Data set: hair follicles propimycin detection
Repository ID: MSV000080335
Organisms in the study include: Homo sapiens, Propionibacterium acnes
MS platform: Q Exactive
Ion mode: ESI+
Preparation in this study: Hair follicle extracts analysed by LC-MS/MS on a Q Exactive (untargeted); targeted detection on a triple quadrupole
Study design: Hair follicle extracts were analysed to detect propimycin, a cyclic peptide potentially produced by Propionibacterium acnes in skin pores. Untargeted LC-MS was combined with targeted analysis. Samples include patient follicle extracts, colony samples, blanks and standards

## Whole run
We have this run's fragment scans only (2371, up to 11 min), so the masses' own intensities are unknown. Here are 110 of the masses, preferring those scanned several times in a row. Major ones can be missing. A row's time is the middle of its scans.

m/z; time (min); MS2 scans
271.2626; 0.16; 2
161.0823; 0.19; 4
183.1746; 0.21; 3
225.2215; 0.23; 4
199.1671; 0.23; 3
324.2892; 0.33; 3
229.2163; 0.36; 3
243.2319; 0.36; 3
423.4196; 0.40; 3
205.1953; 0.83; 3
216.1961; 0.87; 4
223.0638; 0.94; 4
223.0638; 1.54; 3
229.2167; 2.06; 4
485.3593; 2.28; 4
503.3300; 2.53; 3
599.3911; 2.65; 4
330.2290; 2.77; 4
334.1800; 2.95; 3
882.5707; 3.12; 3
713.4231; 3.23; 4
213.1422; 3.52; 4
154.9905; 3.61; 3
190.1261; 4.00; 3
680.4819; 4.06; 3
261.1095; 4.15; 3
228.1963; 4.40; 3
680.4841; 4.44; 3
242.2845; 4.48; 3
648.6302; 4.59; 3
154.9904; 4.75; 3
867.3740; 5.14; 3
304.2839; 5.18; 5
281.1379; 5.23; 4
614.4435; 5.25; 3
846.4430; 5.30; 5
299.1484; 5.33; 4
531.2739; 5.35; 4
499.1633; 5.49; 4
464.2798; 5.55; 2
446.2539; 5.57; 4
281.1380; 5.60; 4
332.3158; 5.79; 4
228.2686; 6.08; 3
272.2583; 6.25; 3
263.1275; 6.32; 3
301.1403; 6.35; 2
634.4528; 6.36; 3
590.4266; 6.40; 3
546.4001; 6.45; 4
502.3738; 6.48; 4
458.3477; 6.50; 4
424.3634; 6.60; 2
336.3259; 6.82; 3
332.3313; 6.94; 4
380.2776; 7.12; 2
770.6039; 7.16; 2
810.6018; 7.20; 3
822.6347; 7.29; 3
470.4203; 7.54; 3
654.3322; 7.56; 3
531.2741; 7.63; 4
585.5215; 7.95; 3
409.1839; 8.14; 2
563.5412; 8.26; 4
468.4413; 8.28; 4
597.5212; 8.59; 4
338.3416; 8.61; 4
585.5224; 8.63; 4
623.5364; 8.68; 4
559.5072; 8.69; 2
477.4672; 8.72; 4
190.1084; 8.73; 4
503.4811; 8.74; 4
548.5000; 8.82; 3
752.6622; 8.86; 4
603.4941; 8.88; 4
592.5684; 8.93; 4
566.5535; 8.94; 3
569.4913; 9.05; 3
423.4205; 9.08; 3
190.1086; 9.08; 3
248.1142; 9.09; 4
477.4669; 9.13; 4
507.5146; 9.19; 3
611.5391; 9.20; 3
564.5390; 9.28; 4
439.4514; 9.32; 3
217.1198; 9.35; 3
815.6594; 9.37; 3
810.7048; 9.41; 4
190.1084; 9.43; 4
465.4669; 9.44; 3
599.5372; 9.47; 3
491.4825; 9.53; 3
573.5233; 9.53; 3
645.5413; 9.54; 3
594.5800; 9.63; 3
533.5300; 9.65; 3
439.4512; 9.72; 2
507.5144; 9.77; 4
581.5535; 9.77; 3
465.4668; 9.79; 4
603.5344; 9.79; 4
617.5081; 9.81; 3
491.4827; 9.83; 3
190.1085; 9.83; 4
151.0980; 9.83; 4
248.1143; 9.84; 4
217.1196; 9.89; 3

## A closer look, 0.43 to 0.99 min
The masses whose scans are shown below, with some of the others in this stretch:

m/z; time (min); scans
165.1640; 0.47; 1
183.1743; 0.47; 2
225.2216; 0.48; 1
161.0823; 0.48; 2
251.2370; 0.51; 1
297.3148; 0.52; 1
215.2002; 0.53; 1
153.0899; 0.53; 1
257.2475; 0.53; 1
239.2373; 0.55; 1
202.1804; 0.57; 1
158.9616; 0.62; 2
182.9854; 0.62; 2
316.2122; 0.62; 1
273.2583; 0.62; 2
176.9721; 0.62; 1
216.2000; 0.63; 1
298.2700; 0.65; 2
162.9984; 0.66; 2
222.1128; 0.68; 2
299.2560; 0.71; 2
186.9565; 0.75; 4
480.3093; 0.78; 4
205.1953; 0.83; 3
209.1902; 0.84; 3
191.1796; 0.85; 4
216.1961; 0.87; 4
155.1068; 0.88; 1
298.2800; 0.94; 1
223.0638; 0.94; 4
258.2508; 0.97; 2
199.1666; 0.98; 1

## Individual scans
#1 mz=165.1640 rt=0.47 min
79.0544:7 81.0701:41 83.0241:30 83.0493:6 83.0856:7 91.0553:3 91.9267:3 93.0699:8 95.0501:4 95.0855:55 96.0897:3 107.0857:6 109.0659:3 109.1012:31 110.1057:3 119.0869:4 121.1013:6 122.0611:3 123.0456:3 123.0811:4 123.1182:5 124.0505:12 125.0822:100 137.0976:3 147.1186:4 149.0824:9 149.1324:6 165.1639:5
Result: Composition C12H21+; not identified further. Much of the strong signal is not assigned to this ion.

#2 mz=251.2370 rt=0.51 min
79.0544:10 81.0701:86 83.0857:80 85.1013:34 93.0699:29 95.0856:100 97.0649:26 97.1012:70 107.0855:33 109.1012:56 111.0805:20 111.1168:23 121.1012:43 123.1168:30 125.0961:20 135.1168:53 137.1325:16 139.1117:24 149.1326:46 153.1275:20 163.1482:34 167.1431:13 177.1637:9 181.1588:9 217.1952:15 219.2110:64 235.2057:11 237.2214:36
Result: Likely the lipid FA 16:1 methyl ester (C17H32O2, [M+H-H2O]+). Confidence 0.71.
Annotated peaks: 79.0544 C6H7+ | 81.0701 C6H9+ | 83.0857 C6H11+ | 85.1013 C6H13+ | 93.0699 C7H9+ | 95.0856 C7H11+ | 97.0649 C6H9O+ | 97.1012 C7H13+ | 107.0855 C8H11+ | 109.1012 C8H13+ | 111.0805 C7H11O+ | 111.1168 C8H15+ | 125.0961 C8H13O+ | 137.1325 C10H17+ | 139.1117 C9H15O+ | 149.1326 C11H17+ | 153.1275 C10H17O+ | 163.1482 C12H19+ | 167.1431 C11H19O+ | 177.1637 C13H21+ | 181.1588 C12H21O+ | 217.1952 C16H25+ | 219.2110 C16H27+ | 235.2057 C16H27O+ | 237.2214 C16H29O+

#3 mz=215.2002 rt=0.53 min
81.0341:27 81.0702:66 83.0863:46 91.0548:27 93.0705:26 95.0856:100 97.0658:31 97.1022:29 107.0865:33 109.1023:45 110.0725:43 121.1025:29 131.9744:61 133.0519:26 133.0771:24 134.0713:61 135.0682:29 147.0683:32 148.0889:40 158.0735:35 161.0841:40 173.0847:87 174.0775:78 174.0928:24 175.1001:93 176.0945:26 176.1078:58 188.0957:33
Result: Best ion formula, uncertain: C13H27O2+. Much of the strong signal is not assigned to this ion.

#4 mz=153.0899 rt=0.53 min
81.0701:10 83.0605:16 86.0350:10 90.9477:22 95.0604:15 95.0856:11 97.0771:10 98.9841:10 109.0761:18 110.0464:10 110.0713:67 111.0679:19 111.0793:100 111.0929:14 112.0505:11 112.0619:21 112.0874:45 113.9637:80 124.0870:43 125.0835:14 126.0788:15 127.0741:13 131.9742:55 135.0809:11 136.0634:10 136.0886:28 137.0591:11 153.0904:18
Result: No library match. No confident formula. Neutral losses: NH3 to 136.0634, HCN to 126.0788, C2H2O to 111.0793. Small ions: 135.0809 C9H11O+, 109.0761 C6H9N2+, 97.0771 C5H9N2+, 95.0856 C7H11+, 95.0604 C5H7N2+, 83.0605 C4H7N2+, 81.0701 C6H9+.

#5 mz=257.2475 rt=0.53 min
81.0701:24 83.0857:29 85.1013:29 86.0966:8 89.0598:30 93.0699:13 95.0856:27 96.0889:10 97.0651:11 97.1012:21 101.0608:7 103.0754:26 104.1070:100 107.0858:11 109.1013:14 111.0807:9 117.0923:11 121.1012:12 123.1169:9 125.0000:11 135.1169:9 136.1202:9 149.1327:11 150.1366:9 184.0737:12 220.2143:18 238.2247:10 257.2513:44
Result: Composition C16H33O2+; not identified further. Confidence 0.99. Likely class: Fatty Acyls.
Annotated peaks: 81.0701 C6H9+ | 83.0857 C6H11+ | 85.1013 C6H13+ | 93.0699 C7H9+ | 95.0856 C7H11+ | 97.0651 C6H9O+ | 97.1012 C7H13+ | 101.0608 C5H9O2+ | 103.0754 C5H11O2+ | 107.0858 C8H11+ | 109.1013 C8H13+ | 111.0807 C7H11O+

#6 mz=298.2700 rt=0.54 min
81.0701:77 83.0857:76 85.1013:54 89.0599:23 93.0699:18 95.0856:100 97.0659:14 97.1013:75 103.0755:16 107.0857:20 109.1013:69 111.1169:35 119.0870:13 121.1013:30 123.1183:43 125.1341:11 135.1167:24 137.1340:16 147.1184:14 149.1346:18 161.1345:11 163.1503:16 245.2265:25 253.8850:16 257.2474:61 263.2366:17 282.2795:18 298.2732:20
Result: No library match. No confident formula. Small ions: 97.1013 C7H13+, 95.0856 C7H11+, 93.0699 C7H9+, 89.0599 C4H9O2+, 85.1013 C6H13+, 83.0857 C6H11+, 81.0701 C6H9+. Often a marker: 89.0599 (polyethylene glycol unit); isomers are possible.

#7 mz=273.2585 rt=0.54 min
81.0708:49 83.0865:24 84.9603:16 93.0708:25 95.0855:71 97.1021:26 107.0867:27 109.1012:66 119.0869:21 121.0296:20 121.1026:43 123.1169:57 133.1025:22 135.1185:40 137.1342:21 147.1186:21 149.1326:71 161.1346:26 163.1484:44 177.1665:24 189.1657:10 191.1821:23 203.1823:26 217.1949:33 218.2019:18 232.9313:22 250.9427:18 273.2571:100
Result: Composition C20H33+; not identified further. Confidence 1.00.
Annotated peaks: 81.0708 C6H9+ | 83.0865 C6H11+ | 93.0708 C7H9+ | 95.0855 C7H11+ | 97.1021 C7H13+ | 109.1012 C8H13+ | 149.1326 C11H17+ | 163.1484 C12H19+ | 217.1949 C16H25+ | 218.2019 C16H26+• | 273.2571 C20H33+ precursor

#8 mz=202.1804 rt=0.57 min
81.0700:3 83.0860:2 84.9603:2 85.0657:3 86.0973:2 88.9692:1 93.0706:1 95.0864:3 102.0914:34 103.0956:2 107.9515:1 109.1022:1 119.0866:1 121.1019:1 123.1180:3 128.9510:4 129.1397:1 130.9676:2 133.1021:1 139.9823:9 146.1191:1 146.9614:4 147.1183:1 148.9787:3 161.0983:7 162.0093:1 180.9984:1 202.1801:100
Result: Composition C11H24NO2+; not identified further. Confidence 1.00.
Annotated peaks: 81.0700 C6H9+ | 83.0860 C6H11+ | 85.0657 C5H9O+ | 95.0864 C7H11+ | 202.1801 C11H24NO2+ precursor

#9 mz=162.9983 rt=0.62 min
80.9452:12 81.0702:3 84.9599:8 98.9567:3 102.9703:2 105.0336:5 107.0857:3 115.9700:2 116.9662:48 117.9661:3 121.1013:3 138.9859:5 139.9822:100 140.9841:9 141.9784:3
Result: Reads as inorganic or metal-containing ion. Confidence 0.80.

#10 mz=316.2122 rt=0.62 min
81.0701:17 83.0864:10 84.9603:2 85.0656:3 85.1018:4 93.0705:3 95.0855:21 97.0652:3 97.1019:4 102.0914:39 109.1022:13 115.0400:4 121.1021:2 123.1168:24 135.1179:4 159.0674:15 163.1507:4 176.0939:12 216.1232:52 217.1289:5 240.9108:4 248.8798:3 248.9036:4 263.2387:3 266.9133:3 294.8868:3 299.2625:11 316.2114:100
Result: [M+H]+ of C16H29NO5; a weak lead is COC(=O)CCC(=O)OCCN1C(C)(C)CC(O)CC1(C)C or something close to it. Confidence 0.50.
Annotated peaks: 81.0701 C6H9+ | 83.0864 C6H11+ | 85.0656 C5H9O+ | 85.1018 C6H13+ | 93.0705 C7H9+ | 95.0855 C7H11+ | 97.0652 C6H9O+ | 97.1019 C7H13+ | 102.0914 C5H12NO+ | 109.1022 C8H13+ | 115.0400 C5H7O3+ | 159.0674 C10H9NO+• | 216.1232 C10H18NO4+ | 316.2114 C16H30NO5+ precursor
Chance of each structure for C16H29NO5 [M+H]+: COC(=O)CCC(=O)OCCN1C(C)(C)CC(O)CC1(C)C 0.41 | something else 0.59

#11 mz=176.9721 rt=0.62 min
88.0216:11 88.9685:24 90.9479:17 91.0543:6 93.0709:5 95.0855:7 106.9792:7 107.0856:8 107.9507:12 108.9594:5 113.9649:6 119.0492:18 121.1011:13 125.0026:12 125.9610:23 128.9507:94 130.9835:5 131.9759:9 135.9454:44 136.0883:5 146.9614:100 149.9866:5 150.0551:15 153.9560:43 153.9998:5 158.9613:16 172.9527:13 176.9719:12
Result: Reads as inorganic or metal-containing ion. Confidence 0.80.

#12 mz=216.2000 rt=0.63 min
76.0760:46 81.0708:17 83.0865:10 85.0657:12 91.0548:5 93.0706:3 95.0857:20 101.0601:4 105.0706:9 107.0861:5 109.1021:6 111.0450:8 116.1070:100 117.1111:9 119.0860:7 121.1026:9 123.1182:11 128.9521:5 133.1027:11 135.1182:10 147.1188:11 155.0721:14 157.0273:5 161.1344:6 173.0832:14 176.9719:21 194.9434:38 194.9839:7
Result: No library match. No confident formula.

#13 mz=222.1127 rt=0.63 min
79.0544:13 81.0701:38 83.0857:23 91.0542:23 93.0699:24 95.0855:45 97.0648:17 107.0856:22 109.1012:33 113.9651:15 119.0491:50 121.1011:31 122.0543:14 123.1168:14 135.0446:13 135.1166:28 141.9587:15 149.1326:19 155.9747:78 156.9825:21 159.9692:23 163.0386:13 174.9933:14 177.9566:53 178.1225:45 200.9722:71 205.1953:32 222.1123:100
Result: Best ion formula, uncertain: C12H16NO3+. Confidence 0.63.
Annotated peaks: 79.0544 C6H7+ | 81.0701 C6H9+ | 83.0857 C6H11+ | 91.0542 C7H7+ | 93.0699 C7H9+ | 95.0855 C7H11+ | 97.0648 C6H9O+ | 107.0856 C8H11+ | 109.1012 C8H13+ | 119.0491 C8H7O+ | 135.0446 C8H7O2+ | 163.0386 C9H7O3+ | 178.1225 C11H16NO+ | 222.1123 C12H16NO3+ precursor

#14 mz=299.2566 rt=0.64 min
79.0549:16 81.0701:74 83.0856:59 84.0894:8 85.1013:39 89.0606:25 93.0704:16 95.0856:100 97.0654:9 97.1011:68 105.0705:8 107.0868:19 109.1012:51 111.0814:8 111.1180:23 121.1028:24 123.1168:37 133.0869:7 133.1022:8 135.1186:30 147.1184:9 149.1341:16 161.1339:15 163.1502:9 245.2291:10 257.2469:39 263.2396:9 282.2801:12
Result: Best ion formula, uncertain: C18H35O3+. Confidence 0.78.
Annotated peaks: 79.0549 C6H7+ | 81.0701 C6H9+ | 83.0856 C6H11+ | 85.1013 C6H13+ | 93.0704 C7H9+ | 95.0856 C7H11+ | 97.0654 C6H9O+ | 97.1011 C7H13+ | 105.0705 C8H9+ | 109.1012 C8H13+ | 111.0814 C7H11O+ | 133.1022 C10H13+ | 257.2469 C16H33O2+

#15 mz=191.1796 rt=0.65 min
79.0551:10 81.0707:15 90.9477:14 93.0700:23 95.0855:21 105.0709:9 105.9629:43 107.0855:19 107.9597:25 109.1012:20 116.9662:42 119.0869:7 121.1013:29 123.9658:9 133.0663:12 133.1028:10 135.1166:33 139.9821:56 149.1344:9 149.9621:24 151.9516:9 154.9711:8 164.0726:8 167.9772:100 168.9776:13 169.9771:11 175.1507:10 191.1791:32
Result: Composition C14H23+; not identified further. This ion alone may not settle the call. Much of the strong signal is not assigned to this ion.

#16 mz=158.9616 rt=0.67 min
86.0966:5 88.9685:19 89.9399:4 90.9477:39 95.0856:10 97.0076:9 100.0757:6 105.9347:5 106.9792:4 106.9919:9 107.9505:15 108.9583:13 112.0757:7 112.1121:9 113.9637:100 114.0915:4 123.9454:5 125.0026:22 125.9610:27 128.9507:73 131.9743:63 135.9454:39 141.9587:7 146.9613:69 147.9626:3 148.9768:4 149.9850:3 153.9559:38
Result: Reads as salt cluster ion. Confidence 0.80.

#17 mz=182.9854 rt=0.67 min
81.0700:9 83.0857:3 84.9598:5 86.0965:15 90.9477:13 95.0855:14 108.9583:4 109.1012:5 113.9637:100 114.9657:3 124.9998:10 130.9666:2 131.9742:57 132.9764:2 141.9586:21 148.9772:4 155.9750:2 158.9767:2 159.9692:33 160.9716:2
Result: Reads as inorganic or metal-containing ion. Confidence 0.80.

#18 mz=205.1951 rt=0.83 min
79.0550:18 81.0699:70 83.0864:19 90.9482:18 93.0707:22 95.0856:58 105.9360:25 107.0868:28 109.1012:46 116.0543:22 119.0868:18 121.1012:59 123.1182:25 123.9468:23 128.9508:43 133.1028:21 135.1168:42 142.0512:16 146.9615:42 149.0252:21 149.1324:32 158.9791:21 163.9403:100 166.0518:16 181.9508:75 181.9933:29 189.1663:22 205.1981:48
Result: Composition C15H25+; not identified further. Possibly formed in the source.

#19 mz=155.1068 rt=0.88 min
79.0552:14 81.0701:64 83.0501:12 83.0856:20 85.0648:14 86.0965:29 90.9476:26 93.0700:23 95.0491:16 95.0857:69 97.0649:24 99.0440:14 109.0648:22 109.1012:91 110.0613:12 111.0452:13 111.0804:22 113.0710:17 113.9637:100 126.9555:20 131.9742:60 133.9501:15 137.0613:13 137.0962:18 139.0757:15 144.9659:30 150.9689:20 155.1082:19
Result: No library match. No confident formula. Neutral losses: H2O to 137.0962, CH2O2 to 109.1012, C2H6O to 109.0648, C2H4O2 to 95.0857. Small ions: 113.0710 C5H9N2O+, 109.1012 C8H13+, 95.0857 C7H11+, 93.0700 C7H9+, 86.0965 C5H12N+, 83.0856 C6H11+, 83.0501 C5H7O+, 81.0701 C6H9+, 79.0552 C6H7+. Often a marker: 86.0965 (leucine or isoleucine immonium); isomers are possible.

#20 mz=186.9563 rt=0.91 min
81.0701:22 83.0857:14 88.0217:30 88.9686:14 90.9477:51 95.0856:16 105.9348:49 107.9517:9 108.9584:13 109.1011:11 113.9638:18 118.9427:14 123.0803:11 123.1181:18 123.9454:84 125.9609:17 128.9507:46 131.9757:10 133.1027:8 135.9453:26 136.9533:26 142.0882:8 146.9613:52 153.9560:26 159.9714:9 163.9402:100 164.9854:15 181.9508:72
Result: Reads as inorganic or metal-containing ion. Confidence 0.80.

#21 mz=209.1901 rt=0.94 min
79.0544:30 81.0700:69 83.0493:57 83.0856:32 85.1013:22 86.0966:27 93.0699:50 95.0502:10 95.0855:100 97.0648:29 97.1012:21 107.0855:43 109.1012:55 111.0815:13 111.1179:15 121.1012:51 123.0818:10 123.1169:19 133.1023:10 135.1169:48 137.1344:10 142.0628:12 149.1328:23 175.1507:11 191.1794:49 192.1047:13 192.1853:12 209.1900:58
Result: Level 4: C14H25O+.
Annotated peaks: 79.0544 C6H7+ | 81.0700 C6H9+ | 83.0493 C5H7O+ | 83.0856 C6H11+ | 85.1013 C6H13+ | 93.0699 C7H9+ | 95.0502 C6H7O+ | 95.0855 C7H11+ | 97.0648 C6H9O+ | 97.1012 C7H13+ | 107.0855 C8H11+ | 109.1012 C8H13+ | 111.0815 C7H11O+ | 149.1328 C11H17+ | 191.1794 C14H23+ | 209.1900 C14H25O+ precursor

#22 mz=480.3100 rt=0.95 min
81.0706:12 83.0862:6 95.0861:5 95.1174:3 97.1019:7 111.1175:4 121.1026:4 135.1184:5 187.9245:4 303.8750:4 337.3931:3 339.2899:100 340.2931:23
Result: Level 3: LPE 18:1 | C23H46NO7P | [M+H]+.
Annotated peaks: 81.0706 C6H9+ | 83.0862 C6H11+ | 95.0861 C7H11+ | 97.1019 C7H13+ | 339.2899 C21H39O3+

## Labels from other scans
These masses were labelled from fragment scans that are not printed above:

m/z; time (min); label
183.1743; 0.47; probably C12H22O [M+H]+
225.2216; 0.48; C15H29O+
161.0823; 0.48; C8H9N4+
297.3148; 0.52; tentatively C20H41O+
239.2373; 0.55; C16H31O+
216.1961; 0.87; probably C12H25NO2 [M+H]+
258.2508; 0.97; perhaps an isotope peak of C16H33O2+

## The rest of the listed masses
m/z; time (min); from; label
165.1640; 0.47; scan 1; probably C12H21+ (the spectrum may be mixed)
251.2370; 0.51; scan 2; likely FA 16:1 methyl ester, C17H32O2 [M+H-H2O]+
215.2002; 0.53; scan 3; tentatively C13H27O2+ (the spectrum may be mixed)
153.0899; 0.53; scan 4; unlabelled
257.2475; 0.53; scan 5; C16H33O2+
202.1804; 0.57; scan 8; C11H24NO2+
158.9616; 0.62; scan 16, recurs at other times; probably a salt cluster ion (perhaps background, or a peak's tail)
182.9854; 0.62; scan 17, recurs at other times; probably an inorganic or metal-containing ion (perhaps background, or a peak's tail)
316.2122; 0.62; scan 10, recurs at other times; tentatively COC(=O)CCC(=O)OCCN1C(C)(C)CC(O)CC1(C)C or an isomer, C16H29NO5 [M+H]+, usually a lab contaminant (perhaps background, or a peak's tail)
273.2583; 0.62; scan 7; C20H33+
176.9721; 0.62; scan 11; probably an inorganic or metal-containing ion
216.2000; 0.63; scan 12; unlabelled
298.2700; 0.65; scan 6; unlabelled
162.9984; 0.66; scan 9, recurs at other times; probably an inorganic or metal-containing ion (perhaps background, or a peak's tail)
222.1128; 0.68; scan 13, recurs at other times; tentatively C12H16NO3+ (perhaps background, or a peak's tail)
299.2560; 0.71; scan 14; tentatively C18H35O3+
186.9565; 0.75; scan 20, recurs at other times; probably an inorganic or metal-containing ion (perhaps background, or a peak's tail)
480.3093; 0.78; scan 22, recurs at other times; LPE 18:1, C23H46NO7P [M+H]+ (perhaps background, or a peak's tail)
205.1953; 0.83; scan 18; probably C15H25+
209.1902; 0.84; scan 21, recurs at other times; C14H25O+ (perhaps background, or a peak's tail)
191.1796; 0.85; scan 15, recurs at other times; probably C14H23+ (the spectrum may be mixed) (perhaps background, or a peak's tail)
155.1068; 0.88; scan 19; unlabelled
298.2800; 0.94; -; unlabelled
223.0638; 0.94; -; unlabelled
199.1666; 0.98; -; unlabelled